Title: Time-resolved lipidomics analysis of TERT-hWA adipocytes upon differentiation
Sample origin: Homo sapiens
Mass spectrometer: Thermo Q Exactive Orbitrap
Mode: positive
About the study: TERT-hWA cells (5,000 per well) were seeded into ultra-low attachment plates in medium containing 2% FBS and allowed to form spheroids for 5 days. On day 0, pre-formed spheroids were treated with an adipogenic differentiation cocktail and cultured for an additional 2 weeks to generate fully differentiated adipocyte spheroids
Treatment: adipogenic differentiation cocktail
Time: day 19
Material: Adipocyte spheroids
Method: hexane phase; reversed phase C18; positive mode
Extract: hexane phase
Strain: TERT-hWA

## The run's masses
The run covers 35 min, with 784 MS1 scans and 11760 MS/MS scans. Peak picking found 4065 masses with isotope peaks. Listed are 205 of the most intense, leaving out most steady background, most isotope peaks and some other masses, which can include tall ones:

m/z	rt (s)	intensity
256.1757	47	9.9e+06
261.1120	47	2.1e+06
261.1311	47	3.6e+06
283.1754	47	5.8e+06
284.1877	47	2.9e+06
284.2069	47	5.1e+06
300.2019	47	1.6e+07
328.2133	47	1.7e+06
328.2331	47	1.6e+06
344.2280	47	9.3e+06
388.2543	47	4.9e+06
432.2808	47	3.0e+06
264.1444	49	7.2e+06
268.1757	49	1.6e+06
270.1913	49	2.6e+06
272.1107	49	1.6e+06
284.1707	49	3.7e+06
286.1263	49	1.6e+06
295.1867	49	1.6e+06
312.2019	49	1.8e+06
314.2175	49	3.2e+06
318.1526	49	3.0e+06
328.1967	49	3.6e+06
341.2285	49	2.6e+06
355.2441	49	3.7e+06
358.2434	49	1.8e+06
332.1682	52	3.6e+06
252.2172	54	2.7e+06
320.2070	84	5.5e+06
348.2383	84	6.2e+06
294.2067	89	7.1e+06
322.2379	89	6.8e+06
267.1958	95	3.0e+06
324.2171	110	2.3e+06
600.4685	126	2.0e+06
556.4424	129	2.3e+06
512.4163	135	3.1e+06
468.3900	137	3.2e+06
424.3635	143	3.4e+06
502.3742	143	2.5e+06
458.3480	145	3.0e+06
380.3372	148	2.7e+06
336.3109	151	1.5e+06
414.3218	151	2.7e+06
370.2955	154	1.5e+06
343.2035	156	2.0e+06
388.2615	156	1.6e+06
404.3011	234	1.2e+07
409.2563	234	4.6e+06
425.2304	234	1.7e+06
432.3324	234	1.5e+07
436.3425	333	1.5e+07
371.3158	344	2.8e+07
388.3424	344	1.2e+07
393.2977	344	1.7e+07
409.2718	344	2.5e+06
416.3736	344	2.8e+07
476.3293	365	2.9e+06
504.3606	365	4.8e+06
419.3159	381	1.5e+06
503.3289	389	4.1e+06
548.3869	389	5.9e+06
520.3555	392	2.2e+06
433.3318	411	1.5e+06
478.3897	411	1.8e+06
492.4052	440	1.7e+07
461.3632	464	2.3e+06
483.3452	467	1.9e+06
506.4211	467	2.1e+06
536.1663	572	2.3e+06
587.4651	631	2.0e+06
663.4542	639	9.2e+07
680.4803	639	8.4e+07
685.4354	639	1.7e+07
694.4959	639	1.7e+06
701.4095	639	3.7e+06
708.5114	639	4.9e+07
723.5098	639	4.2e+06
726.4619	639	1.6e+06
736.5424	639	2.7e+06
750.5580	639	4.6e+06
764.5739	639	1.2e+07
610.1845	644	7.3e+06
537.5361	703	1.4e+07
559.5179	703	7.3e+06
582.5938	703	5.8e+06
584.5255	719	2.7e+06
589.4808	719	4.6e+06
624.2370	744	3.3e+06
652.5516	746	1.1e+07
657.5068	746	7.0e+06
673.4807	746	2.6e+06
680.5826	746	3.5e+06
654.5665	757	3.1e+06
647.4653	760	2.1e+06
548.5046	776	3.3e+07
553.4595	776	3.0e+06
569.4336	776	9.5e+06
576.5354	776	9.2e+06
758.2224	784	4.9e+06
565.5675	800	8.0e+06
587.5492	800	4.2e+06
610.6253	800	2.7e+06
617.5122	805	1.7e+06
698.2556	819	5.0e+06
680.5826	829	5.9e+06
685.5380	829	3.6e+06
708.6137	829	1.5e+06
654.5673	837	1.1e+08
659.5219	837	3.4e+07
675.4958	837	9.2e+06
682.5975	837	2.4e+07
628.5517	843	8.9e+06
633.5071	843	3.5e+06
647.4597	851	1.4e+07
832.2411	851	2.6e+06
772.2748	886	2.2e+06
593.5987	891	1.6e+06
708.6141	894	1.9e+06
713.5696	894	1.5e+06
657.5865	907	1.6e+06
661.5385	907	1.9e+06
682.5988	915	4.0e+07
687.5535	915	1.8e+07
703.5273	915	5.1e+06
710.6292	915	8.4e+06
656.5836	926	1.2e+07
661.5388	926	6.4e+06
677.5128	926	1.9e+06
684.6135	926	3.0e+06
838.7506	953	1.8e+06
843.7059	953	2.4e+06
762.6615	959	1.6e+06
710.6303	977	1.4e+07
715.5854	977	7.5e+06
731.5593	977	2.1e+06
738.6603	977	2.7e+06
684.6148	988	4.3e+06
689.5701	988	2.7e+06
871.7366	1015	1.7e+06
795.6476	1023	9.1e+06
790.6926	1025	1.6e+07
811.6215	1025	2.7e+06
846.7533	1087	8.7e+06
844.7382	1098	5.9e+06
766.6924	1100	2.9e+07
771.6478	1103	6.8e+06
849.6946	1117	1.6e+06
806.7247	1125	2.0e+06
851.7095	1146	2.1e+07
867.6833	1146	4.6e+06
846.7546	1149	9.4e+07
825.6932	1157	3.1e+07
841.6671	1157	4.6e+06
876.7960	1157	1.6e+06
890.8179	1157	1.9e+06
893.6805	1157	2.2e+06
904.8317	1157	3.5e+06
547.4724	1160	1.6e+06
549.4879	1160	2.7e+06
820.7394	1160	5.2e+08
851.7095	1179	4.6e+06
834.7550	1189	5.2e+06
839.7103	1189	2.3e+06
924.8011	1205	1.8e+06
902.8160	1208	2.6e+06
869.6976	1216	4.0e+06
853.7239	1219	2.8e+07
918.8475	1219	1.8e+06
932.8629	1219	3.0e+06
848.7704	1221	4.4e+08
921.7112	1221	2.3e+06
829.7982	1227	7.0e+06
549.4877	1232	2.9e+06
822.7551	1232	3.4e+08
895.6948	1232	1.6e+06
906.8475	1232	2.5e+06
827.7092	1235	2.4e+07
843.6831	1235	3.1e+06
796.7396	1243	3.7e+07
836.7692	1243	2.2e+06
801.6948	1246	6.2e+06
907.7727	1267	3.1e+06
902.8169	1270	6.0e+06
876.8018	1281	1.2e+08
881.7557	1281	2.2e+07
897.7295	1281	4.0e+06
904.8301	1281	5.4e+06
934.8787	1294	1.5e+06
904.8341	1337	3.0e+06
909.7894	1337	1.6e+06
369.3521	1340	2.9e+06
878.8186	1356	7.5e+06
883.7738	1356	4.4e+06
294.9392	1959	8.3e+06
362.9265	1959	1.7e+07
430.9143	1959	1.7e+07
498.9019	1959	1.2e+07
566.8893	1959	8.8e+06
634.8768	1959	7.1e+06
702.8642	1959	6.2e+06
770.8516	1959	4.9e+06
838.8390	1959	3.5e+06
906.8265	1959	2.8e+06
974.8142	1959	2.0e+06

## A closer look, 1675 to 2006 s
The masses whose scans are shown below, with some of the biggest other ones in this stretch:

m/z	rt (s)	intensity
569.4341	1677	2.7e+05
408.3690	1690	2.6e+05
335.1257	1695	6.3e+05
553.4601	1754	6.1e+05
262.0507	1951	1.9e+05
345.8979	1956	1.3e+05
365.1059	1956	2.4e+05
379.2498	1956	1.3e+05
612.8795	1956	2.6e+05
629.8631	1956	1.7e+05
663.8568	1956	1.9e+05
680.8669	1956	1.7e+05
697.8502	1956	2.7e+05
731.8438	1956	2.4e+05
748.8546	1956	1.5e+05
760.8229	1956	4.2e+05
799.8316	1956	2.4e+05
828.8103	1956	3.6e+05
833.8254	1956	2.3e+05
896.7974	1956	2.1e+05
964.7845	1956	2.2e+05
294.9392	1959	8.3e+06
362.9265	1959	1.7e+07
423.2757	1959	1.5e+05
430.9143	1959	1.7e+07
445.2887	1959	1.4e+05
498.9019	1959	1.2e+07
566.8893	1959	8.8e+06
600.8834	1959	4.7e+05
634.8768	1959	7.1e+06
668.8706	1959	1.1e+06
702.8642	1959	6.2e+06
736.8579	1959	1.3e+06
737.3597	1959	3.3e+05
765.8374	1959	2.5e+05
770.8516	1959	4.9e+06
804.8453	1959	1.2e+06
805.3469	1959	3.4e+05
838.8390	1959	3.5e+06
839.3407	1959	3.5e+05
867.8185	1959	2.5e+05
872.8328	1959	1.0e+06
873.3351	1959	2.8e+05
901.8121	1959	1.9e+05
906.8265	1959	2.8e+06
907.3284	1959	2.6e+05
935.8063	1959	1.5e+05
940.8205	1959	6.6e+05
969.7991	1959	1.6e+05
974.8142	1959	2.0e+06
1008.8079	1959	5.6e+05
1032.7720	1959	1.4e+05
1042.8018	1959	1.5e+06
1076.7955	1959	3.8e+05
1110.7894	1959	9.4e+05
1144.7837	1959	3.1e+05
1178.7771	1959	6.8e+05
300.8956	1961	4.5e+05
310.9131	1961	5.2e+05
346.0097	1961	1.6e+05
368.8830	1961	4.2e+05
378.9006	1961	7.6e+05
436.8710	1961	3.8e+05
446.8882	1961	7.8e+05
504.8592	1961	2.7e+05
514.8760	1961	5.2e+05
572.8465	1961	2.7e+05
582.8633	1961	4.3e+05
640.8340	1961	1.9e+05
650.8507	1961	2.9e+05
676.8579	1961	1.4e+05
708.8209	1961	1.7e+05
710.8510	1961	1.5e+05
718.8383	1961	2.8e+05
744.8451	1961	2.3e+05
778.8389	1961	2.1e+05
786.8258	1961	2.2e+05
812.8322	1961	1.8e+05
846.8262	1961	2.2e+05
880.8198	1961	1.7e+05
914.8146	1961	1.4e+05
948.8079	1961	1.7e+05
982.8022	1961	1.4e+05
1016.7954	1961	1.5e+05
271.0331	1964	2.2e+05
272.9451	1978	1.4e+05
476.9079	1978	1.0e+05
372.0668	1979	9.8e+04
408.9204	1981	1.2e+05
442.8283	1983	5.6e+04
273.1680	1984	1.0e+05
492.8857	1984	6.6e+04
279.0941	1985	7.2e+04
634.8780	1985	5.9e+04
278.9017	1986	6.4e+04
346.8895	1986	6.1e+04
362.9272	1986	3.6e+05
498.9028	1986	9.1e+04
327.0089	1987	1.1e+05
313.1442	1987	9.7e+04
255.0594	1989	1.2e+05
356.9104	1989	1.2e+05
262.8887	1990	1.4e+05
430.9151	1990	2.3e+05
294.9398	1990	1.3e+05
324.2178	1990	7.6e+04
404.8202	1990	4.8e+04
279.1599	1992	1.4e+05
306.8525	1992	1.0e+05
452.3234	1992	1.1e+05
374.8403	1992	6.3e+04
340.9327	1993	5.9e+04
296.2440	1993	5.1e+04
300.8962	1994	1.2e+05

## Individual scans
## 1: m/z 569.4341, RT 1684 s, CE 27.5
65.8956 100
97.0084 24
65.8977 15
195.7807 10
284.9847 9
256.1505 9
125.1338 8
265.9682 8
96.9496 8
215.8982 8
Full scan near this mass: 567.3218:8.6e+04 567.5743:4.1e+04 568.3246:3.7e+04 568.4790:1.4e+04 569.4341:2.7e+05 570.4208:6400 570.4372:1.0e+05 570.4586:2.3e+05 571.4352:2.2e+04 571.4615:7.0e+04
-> Composition C35H62KO3+; not identified further. This ion alone may not settle the call. Some main peaks are unassigned, so the spectrum may be mixed.

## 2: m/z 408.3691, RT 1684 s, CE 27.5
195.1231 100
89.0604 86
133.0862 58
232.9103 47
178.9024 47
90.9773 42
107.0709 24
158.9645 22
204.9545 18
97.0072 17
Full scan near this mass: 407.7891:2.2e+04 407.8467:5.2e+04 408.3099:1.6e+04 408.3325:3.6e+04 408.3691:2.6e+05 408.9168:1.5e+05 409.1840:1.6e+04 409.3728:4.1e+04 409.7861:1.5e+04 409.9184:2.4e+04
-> Ion formula probably C22H50NO5+. (p = 0.60).
Assigned peaks:
- 107.0709: C4H11O3+
- 195.1231: C8H19O5+
Chance of each structure for C22H46O5 [M+NH4]+:
- 2-[2-[2-(2-tetradecoxyethoxy)ethoxy]ethoxy]ethanol, CCCCCCCCCCCCCCOCCOCCOCCOCCO: 0.43
- none of these: 0.57

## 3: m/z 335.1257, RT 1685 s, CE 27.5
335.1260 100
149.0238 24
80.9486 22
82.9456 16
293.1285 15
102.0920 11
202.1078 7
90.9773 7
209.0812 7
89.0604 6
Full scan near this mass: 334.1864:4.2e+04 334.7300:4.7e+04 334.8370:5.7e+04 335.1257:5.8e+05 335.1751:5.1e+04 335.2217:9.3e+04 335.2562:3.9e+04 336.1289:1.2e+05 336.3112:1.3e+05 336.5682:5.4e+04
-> Composition C19H20NaO4+; not identified further. This ion alone may not settle the call.

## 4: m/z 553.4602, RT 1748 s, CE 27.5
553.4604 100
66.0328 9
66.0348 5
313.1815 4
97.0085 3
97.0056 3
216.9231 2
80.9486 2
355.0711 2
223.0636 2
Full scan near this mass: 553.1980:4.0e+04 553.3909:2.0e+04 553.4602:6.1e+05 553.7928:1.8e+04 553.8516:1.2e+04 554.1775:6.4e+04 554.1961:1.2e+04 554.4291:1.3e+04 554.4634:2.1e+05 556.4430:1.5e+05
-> Composition C35H62NaO3+; not identified further. This ion alone may not settle the call.

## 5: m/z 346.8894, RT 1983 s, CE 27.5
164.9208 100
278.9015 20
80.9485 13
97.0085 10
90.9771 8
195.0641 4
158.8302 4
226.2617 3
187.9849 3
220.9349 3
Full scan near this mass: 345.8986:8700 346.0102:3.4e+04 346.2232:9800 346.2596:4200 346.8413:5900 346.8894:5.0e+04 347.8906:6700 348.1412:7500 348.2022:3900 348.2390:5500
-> Reads as inorganic or metal-containing ion. (p = 0.80)

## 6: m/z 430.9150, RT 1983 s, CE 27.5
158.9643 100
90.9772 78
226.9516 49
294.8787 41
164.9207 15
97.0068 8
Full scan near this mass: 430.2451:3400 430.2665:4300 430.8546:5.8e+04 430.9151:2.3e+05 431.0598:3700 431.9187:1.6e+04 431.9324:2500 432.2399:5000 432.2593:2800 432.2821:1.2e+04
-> Reads as salt cluster ion. (p = 0.84)

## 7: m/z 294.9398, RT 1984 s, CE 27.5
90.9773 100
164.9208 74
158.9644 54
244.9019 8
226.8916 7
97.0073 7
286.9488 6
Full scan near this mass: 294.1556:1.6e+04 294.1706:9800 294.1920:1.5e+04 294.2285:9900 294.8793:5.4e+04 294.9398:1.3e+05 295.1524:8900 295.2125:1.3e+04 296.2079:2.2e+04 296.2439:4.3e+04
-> Reads as salt cluster ion. (p = 0.80)

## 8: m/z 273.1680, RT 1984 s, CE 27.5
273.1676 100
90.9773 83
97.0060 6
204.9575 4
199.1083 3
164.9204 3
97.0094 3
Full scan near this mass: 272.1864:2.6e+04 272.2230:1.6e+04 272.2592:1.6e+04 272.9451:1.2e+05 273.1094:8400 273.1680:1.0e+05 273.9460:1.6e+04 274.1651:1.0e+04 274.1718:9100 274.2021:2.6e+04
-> Composition C12H26NaO5+; not identified further. This ion alone may not settle the call. The spectrum may be mixed.

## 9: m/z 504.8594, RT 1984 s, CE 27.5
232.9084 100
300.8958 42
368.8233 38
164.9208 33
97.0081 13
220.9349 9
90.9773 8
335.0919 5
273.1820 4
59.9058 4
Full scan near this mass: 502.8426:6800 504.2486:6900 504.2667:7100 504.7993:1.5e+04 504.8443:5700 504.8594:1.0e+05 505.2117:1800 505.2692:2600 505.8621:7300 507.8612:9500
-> Reads as inorganic or metal-containing ion. (p = 0.80)

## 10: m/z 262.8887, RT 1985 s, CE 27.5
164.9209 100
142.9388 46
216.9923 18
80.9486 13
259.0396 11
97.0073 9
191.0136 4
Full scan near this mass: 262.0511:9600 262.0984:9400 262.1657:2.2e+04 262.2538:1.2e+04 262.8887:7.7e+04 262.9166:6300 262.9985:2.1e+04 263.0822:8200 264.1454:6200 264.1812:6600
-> Reads as inorganic or metal-containing ion. (p = 0.80)

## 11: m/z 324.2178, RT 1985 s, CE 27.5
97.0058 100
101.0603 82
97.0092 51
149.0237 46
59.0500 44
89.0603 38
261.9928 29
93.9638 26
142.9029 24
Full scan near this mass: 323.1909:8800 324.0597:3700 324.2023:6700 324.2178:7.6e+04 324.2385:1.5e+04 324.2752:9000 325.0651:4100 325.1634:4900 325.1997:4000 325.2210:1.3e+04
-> Composition C18H30NO4+; not identified further. A better scan would help confirm this. Some main peaks are unassigned, so the spectrum may be mixed.

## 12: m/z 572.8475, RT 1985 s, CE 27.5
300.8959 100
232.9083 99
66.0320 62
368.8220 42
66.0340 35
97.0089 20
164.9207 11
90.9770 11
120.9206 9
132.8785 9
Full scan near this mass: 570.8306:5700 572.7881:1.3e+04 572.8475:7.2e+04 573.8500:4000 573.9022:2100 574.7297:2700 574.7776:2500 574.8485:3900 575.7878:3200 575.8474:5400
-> Reads as inorganic or metal-containing ion. (p = 0.80)

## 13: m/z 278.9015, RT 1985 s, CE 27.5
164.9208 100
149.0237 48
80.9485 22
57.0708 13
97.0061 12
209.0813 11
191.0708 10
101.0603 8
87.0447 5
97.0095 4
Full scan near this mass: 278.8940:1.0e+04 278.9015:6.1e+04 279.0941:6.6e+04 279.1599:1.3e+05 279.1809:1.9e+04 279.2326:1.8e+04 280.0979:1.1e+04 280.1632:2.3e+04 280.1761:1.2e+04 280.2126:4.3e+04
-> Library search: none. Formula: undetermined. The spectrum may be mixed.

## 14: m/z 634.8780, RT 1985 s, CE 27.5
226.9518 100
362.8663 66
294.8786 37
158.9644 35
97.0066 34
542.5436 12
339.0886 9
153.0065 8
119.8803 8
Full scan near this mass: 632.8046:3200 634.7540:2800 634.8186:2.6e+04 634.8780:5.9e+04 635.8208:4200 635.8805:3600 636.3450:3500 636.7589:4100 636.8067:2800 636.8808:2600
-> Reads as salt cluster ion. (p = 0.80)

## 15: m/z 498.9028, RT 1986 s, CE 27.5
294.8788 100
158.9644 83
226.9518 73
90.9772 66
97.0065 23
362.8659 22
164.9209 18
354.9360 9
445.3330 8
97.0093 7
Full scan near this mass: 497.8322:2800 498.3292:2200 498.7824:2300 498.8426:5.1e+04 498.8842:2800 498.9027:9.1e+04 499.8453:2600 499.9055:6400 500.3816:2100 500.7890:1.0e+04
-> Reads as salt cluster ion. (p = 0.80)

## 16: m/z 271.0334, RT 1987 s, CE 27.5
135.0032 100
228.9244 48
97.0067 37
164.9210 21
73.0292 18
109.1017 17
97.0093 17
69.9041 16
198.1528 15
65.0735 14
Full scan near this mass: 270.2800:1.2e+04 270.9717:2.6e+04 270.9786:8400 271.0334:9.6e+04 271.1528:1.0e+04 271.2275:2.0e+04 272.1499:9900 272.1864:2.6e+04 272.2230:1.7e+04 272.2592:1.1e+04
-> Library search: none. Formula: undetermined. By mass alone: 73.0292 C3H5O2+. The spectrum may be mixed.

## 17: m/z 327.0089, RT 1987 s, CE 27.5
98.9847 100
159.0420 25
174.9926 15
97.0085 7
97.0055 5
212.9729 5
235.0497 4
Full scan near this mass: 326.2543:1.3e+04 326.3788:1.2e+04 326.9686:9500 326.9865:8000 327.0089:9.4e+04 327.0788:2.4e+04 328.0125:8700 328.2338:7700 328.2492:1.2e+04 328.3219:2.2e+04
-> Ion formula probably C9H19Cl3O4P+.

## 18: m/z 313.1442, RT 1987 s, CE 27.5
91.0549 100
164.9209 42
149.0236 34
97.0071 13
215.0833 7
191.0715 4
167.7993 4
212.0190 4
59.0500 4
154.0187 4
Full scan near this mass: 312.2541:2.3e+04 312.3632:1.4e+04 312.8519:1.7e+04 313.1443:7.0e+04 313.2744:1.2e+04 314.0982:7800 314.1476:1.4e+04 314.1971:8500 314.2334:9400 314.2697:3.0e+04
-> [M+H]+ of C19H20O4; probably Benzyl butyl phthalate, CCCCOC(=O)c1ccccc1C(=O)OCc1ccccc1 or a near isomer. (p = 0.77). Likely class: Benzene and substituted derivatives. A better scan would help confirm this.
Assigned peaks:
- 91.0549: C7H7+
- 149.0236: C8H5O3+
- 191.0715: C11H11O3+

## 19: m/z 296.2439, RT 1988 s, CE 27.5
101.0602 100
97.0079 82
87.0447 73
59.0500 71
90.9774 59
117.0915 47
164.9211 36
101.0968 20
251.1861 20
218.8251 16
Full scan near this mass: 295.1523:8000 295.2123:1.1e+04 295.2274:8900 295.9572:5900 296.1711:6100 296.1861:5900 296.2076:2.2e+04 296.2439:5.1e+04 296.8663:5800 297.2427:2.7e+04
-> Ion formula probably C14H34NO5+. This spectrum alone may not be enough to confirm it. (p = 0.77) The spectrum may be mixed.
Assigned peaks:
- 59.0500: C3H7O+
- 87.0447: C4H7O2+
- 101.0602: C5H9O2+
- 101.0968: C6H13O+
- 117.0915: C6H13O2+
- 251.1861: C12H27O5+
Chance of each structure for C14H30O5 [M+NH4]+:
- 1-[2-[2-[2-(2-ethoxyethoxy)ethoxy]ethoxy]ethoxy]butane, CCCCOCCOCCOCCOCCOCC: 0.35
- none of these: 0.65

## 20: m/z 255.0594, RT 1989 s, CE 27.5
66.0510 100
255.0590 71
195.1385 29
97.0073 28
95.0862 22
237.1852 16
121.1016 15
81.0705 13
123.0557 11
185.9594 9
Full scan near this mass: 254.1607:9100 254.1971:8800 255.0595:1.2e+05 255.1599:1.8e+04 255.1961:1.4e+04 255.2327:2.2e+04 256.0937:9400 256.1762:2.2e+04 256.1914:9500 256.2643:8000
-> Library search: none. Formula: undetermined. By mass alone: 123.0557 C6H7N2O+.

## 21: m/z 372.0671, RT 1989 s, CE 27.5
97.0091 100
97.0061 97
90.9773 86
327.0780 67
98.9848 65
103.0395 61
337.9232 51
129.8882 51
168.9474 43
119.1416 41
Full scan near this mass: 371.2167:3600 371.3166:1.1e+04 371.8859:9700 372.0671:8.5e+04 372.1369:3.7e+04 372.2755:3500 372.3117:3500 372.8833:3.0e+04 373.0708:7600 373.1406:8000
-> Reads as inorganic or metal-containing ion. A better scan would help confirm this. (p = 0.78)

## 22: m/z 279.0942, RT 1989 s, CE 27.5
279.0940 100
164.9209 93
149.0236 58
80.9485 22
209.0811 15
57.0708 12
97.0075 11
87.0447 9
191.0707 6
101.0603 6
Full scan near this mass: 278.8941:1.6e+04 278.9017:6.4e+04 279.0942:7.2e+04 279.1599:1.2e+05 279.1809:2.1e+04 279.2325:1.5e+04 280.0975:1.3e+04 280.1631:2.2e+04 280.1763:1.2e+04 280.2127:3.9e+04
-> Ion formula probably C18H16OP+. Some main peaks are unassigned, so the spectrum may be mixed. The spectrum may be mixed.

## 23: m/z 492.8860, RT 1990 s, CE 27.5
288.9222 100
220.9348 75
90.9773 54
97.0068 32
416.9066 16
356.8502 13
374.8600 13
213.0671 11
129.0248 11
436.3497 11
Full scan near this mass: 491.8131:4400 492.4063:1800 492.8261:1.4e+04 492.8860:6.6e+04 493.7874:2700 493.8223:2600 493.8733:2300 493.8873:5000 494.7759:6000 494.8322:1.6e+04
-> Reads as inorganic or metal-containing ion. (p = 0.80)

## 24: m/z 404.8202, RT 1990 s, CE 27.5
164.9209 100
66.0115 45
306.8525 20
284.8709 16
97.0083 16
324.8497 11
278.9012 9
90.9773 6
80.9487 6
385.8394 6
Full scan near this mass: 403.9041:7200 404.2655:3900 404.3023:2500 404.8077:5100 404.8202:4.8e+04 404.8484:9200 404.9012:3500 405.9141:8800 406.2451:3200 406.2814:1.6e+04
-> Reads as inorganic or metal-containing ion. (p = 0.80)

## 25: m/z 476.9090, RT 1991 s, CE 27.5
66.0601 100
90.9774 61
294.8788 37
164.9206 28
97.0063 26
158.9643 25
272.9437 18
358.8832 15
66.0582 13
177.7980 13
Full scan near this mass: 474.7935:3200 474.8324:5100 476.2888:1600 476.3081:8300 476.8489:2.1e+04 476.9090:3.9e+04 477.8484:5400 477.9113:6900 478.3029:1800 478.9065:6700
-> Reads as inorganic or metal-containing ion. A better scan would help confirm this. (p = 0.78)

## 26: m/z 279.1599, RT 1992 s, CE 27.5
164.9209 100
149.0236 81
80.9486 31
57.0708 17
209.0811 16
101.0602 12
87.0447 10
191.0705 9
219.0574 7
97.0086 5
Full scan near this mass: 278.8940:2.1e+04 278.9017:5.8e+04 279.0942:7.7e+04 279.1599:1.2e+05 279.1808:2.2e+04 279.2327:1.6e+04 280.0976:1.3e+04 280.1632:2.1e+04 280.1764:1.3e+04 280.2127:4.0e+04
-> Composition C16H23O4+; not identified further. A better scan would help confirm this. The spectrum may be mixed.

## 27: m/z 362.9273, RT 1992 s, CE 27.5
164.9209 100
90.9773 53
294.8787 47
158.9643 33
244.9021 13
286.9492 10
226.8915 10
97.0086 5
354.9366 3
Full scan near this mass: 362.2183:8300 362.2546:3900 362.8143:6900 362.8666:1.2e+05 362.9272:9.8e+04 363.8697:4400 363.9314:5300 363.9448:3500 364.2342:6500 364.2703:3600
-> Reads as salt cluster ion. (p = 0.80) The spectrum may be mixed.

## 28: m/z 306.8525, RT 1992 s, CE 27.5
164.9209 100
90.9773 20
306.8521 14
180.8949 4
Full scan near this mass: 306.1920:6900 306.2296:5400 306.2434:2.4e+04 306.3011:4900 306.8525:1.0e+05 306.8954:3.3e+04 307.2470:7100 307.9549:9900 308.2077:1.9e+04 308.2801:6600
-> Reads as inorganic or metal-containing ion. (p = 0.80)

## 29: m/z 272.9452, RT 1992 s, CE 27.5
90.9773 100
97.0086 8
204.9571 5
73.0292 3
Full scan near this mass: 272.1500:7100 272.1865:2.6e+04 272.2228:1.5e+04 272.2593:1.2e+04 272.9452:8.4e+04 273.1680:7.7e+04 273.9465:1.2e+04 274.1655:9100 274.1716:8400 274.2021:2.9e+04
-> Reads as inorganic or metal-containing ion. A better scan would help confirm this. (p = 0.78) The spectrum may be mixed.

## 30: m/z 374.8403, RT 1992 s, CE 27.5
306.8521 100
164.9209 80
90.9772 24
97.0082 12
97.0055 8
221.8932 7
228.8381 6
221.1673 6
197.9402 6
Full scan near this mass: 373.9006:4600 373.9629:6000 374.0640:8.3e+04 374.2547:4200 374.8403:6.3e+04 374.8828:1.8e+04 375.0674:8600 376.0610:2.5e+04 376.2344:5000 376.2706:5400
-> Reads as inorganic or metal-containing ion. (p = 0.80)

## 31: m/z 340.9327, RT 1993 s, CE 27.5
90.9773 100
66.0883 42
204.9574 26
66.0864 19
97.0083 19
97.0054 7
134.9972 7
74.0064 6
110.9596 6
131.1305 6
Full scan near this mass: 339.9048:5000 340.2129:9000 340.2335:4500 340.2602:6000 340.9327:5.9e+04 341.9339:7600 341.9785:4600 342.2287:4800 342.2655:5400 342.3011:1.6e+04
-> Reads as inorganic or metal-containing ion. (p = 0.80)

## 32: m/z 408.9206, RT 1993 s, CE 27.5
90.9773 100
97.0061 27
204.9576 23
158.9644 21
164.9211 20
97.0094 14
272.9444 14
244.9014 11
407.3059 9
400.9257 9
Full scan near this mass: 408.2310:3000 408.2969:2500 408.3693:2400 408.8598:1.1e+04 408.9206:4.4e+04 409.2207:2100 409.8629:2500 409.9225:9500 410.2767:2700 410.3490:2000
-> Reads as inorganic or metal-containing ion. (p = 0.80)

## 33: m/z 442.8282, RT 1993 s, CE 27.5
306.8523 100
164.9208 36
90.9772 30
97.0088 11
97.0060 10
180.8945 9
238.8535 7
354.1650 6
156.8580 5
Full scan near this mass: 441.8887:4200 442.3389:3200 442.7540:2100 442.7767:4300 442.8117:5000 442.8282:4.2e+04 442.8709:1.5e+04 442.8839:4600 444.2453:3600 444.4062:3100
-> Reads as inorganic or metal-containing ion. (p = 0.80)

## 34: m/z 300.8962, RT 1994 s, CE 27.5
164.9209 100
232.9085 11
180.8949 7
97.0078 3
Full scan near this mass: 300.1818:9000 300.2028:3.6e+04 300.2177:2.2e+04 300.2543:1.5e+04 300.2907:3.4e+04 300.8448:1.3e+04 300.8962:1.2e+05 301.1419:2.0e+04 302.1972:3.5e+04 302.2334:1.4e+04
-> Reads as inorganic or metal-containing ion. (p = 0.80)

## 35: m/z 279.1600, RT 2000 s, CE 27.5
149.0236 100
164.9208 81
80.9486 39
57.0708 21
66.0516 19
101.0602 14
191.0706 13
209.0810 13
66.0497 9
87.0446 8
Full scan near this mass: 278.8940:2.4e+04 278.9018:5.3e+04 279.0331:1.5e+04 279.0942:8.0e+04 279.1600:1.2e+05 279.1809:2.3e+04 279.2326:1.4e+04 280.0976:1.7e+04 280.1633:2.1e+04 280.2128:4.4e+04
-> Ion formula probably C16H23O4+. (p = 0.68) Likely class: Benzene and substituted derivatives. The spectrum may be mixed.
Assigned peaks:
- 57.0708: C4H9+
- 87.0446: C4H7O2+
- 101.0602: C5H9O2+
- 149.0236: C8H5O3+
- 191.0706: C11H11O3+
- 209.0810: C11H13O4+
Chance of each structure for C16H22O4 [M+H]+:
- Diisobutyl phthalate, CC(C)COC(=O)c1ccccc1C(=O)OCC(C)C: 0.10
- none of these: 0.90

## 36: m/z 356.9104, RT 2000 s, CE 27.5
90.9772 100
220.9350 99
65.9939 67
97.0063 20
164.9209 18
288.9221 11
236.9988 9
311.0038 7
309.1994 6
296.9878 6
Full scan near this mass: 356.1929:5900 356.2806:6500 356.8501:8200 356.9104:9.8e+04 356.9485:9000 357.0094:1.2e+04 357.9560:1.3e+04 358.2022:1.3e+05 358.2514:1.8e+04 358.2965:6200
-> Reads as inorganic or metal-containing ion. A better scan would help confirm this. (p = 0.78)

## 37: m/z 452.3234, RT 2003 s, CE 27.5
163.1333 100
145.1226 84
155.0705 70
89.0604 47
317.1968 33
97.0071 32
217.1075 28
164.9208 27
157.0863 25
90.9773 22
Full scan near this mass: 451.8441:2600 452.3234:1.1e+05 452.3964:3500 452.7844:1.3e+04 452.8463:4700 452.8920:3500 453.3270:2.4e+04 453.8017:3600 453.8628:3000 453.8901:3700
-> [M+NH4]+ of C22H42O8; best candidate, uncertain: Bis[2-(2-butoxyethoxy)ethyl] hexandioate, CCCCOCCOCCOC(=O)CCCCC(=O)OCCOCCOCCCC. (p = 0.67).
Assigned peaks:
- 89.0604: C4H9O2+
- 145.1226: C8H17O2+
- 155.0705: C8H11O3+
- 157.0863: C8H13O3+
- 163.1333: C8H19O3+
- 217.1075: C10H17O5+
Chance of each structure for C22H42O8 [M+NH4]+:
- Bis[2-(2-butoxyethoxy)ethyl] hexandioate, CCCCOCCOCCOC(=O)CCCCC(=O)OCCOCCOCCCC: 0.67
- none of these: 0.33

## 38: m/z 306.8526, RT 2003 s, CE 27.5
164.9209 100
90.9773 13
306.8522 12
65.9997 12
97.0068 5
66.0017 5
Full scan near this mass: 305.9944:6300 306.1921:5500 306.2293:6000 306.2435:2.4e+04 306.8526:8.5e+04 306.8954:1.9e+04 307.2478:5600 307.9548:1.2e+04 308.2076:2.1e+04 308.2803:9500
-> Reads as inorganic or metal-containing ion. (p = 0.80)

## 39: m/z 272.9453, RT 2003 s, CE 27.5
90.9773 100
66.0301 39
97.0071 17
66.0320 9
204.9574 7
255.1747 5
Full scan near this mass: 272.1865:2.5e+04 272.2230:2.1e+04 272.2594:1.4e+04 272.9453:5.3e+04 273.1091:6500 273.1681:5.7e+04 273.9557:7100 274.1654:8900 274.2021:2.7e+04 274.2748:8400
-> Reads as inorganic or metal-containing ion. A better scan would help confirm this. (p = 0.78) The spectrum may be mixed.

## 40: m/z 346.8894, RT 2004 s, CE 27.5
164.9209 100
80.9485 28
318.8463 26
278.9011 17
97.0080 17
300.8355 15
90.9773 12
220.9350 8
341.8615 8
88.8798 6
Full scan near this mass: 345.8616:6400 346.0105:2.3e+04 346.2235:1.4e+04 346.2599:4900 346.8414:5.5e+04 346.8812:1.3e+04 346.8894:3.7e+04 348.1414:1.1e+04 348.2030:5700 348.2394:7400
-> Reads as inorganic or metal-containing ion. (p = 0.80) The spectrum may be mixed.

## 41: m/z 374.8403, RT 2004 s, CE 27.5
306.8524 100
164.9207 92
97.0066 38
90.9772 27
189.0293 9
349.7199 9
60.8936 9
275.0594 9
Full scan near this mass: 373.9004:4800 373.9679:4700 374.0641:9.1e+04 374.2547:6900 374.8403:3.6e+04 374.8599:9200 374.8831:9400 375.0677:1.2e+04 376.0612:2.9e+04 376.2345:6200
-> Reads as inorganic or metal-containing ion. (p = 0.80) The spectrum may be mixed.

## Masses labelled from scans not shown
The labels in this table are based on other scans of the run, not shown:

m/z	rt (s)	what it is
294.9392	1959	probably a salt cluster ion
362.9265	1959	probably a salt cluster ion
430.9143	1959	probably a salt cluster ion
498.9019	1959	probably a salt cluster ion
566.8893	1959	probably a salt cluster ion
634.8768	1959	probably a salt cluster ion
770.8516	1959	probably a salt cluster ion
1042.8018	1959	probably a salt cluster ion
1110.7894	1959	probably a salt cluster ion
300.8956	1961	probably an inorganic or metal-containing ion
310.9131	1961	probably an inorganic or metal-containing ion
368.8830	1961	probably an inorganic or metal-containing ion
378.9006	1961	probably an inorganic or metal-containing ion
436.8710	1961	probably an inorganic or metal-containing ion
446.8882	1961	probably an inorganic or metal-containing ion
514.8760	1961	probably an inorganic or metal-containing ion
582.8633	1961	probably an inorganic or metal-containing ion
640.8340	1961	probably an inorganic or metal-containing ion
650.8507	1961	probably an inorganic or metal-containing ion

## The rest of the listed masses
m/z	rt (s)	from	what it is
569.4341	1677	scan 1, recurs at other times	probably C35H62KO3+ (the spectrum may be mixed) (perhaps background, or a peak's tail)
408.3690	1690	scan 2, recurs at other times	tentatively C22H50NO5+ (perhaps background, or a peak's tail)
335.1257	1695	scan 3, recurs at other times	probably C19H20NaO4+ (perhaps background, or a peak's tail)
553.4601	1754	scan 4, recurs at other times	probably C35H62NaO3+ (perhaps background, or a peak's tail)
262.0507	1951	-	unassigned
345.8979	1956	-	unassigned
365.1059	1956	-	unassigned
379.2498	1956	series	likely an ethoxylated polymer, in a series 44.026 Da apart in neutral mass
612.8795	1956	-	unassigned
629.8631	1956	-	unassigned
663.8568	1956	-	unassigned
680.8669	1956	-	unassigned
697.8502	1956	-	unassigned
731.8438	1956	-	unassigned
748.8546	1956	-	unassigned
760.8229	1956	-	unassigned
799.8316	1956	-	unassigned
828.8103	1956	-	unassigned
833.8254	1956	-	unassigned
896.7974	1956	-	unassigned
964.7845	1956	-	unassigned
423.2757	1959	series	likely an ethoxylated polymer, in a series 44.026 Da apart in neutral mass
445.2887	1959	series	likely an ethoxylated polymer, in a series 44.026 Da apart in neutral mass
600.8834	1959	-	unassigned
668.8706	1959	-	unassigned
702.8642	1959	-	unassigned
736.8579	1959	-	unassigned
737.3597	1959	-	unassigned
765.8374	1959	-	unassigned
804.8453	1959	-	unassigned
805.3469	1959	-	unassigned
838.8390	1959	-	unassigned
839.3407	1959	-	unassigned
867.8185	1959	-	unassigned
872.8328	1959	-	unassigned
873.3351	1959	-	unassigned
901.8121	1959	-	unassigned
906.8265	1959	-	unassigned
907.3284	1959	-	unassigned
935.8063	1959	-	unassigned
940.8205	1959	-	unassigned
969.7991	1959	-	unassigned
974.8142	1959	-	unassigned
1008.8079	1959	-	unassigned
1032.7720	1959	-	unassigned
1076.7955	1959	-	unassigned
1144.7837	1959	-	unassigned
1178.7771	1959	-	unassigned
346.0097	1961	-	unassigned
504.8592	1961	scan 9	probably an inorganic or metal-containing ion
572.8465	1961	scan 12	probably an inorganic or metal-containing ion
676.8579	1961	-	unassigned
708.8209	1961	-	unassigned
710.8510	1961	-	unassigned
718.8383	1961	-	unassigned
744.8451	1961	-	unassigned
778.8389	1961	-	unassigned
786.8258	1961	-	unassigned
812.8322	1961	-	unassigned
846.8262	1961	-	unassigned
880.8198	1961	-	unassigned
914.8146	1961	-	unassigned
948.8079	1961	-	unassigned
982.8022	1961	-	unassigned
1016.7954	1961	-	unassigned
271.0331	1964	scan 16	unassigned
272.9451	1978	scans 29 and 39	probably an inorganic or metal-containing ion
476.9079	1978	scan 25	probably an inorganic or metal-containing ion
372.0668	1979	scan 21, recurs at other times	probably an inorganic or metal-containing ion (perhaps background, or a peak's tail)
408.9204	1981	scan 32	probably an inorganic or metal-containing ion
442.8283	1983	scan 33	probably an inorganic or metal-containing ion
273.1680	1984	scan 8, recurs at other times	probably C12H26NaO5+ (the spectrum may be mixed) (perhaps background, or a peak's tail)
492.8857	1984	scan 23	probably an inorganic or metal-containing ion
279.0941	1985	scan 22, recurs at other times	tentatively C18H16OP+ (the spectrum may be mixed) (perhaps background, or a peak's tail)
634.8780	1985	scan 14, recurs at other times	probably a salt cluster ion (perhaps background, or a peak's tail)
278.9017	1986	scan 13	unassigned
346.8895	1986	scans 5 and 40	probably an inorganic or metal-containing ion
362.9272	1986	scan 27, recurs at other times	probably a salt cluster ion (perhaps background, or a peak's tail)
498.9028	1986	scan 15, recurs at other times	probably a salt cluster ion (perhaps background, or a peak's tail)
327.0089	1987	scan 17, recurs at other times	tentatively C9H19Cl3O4P+ (perhaps background, or a peak's tail)
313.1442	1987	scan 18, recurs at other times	likely Benzyl butyl phthalate or an isomer, C19H20O4 [M+H]+, usually a lab contaminant (perhaps background, or a peak's tail)
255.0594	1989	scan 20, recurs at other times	unassigned (perhaps background, or a peak's tail)
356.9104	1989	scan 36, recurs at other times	probably an inorganic or metal-containing ion (perhaps background, or a peak's tail)
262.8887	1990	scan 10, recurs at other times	probably an inorganic or metal-containing ion (perhaps background, or a peak's tail)
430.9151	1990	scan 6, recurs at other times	probably a salt cluster ion (perhaps background, or a peak's tail)
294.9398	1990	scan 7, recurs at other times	probably a salt cluster ion (perhaps background, or a peak's tail)
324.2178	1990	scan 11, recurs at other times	probably C18H30NO4+ (the spectrum may be mixed) (perhaps background, or a peak's tail)
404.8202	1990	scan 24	probably an inorganic or metal-containing ion
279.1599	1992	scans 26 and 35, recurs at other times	probably C16H23O4+ (the spectrum may be mixed) (perhaps background, or a peak's tail)
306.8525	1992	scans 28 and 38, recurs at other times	probably an inorganic or metal-containing ion (perhaps background, or a peak's tail)
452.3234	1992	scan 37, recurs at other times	tentatively Bis[2-(2-butoxyethoxy)ethyl] hexandioate, C22H42O8 [M+NH4]+, usually a lab contaminant (perhaps background, or a peak's tail)
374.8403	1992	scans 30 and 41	probably an inorganic or metal-containing ion
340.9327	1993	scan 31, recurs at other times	probably an inorganic or metal-containing ion (perhaps background, or a peak's tail)
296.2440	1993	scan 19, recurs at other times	tentatively C14H34NO5+ (the spectrum may be mixed) (perhaps background, or a peak's tail)
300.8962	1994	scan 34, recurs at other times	probably an inorganic or metal-containing ion (perhaps background, or a peak's tail)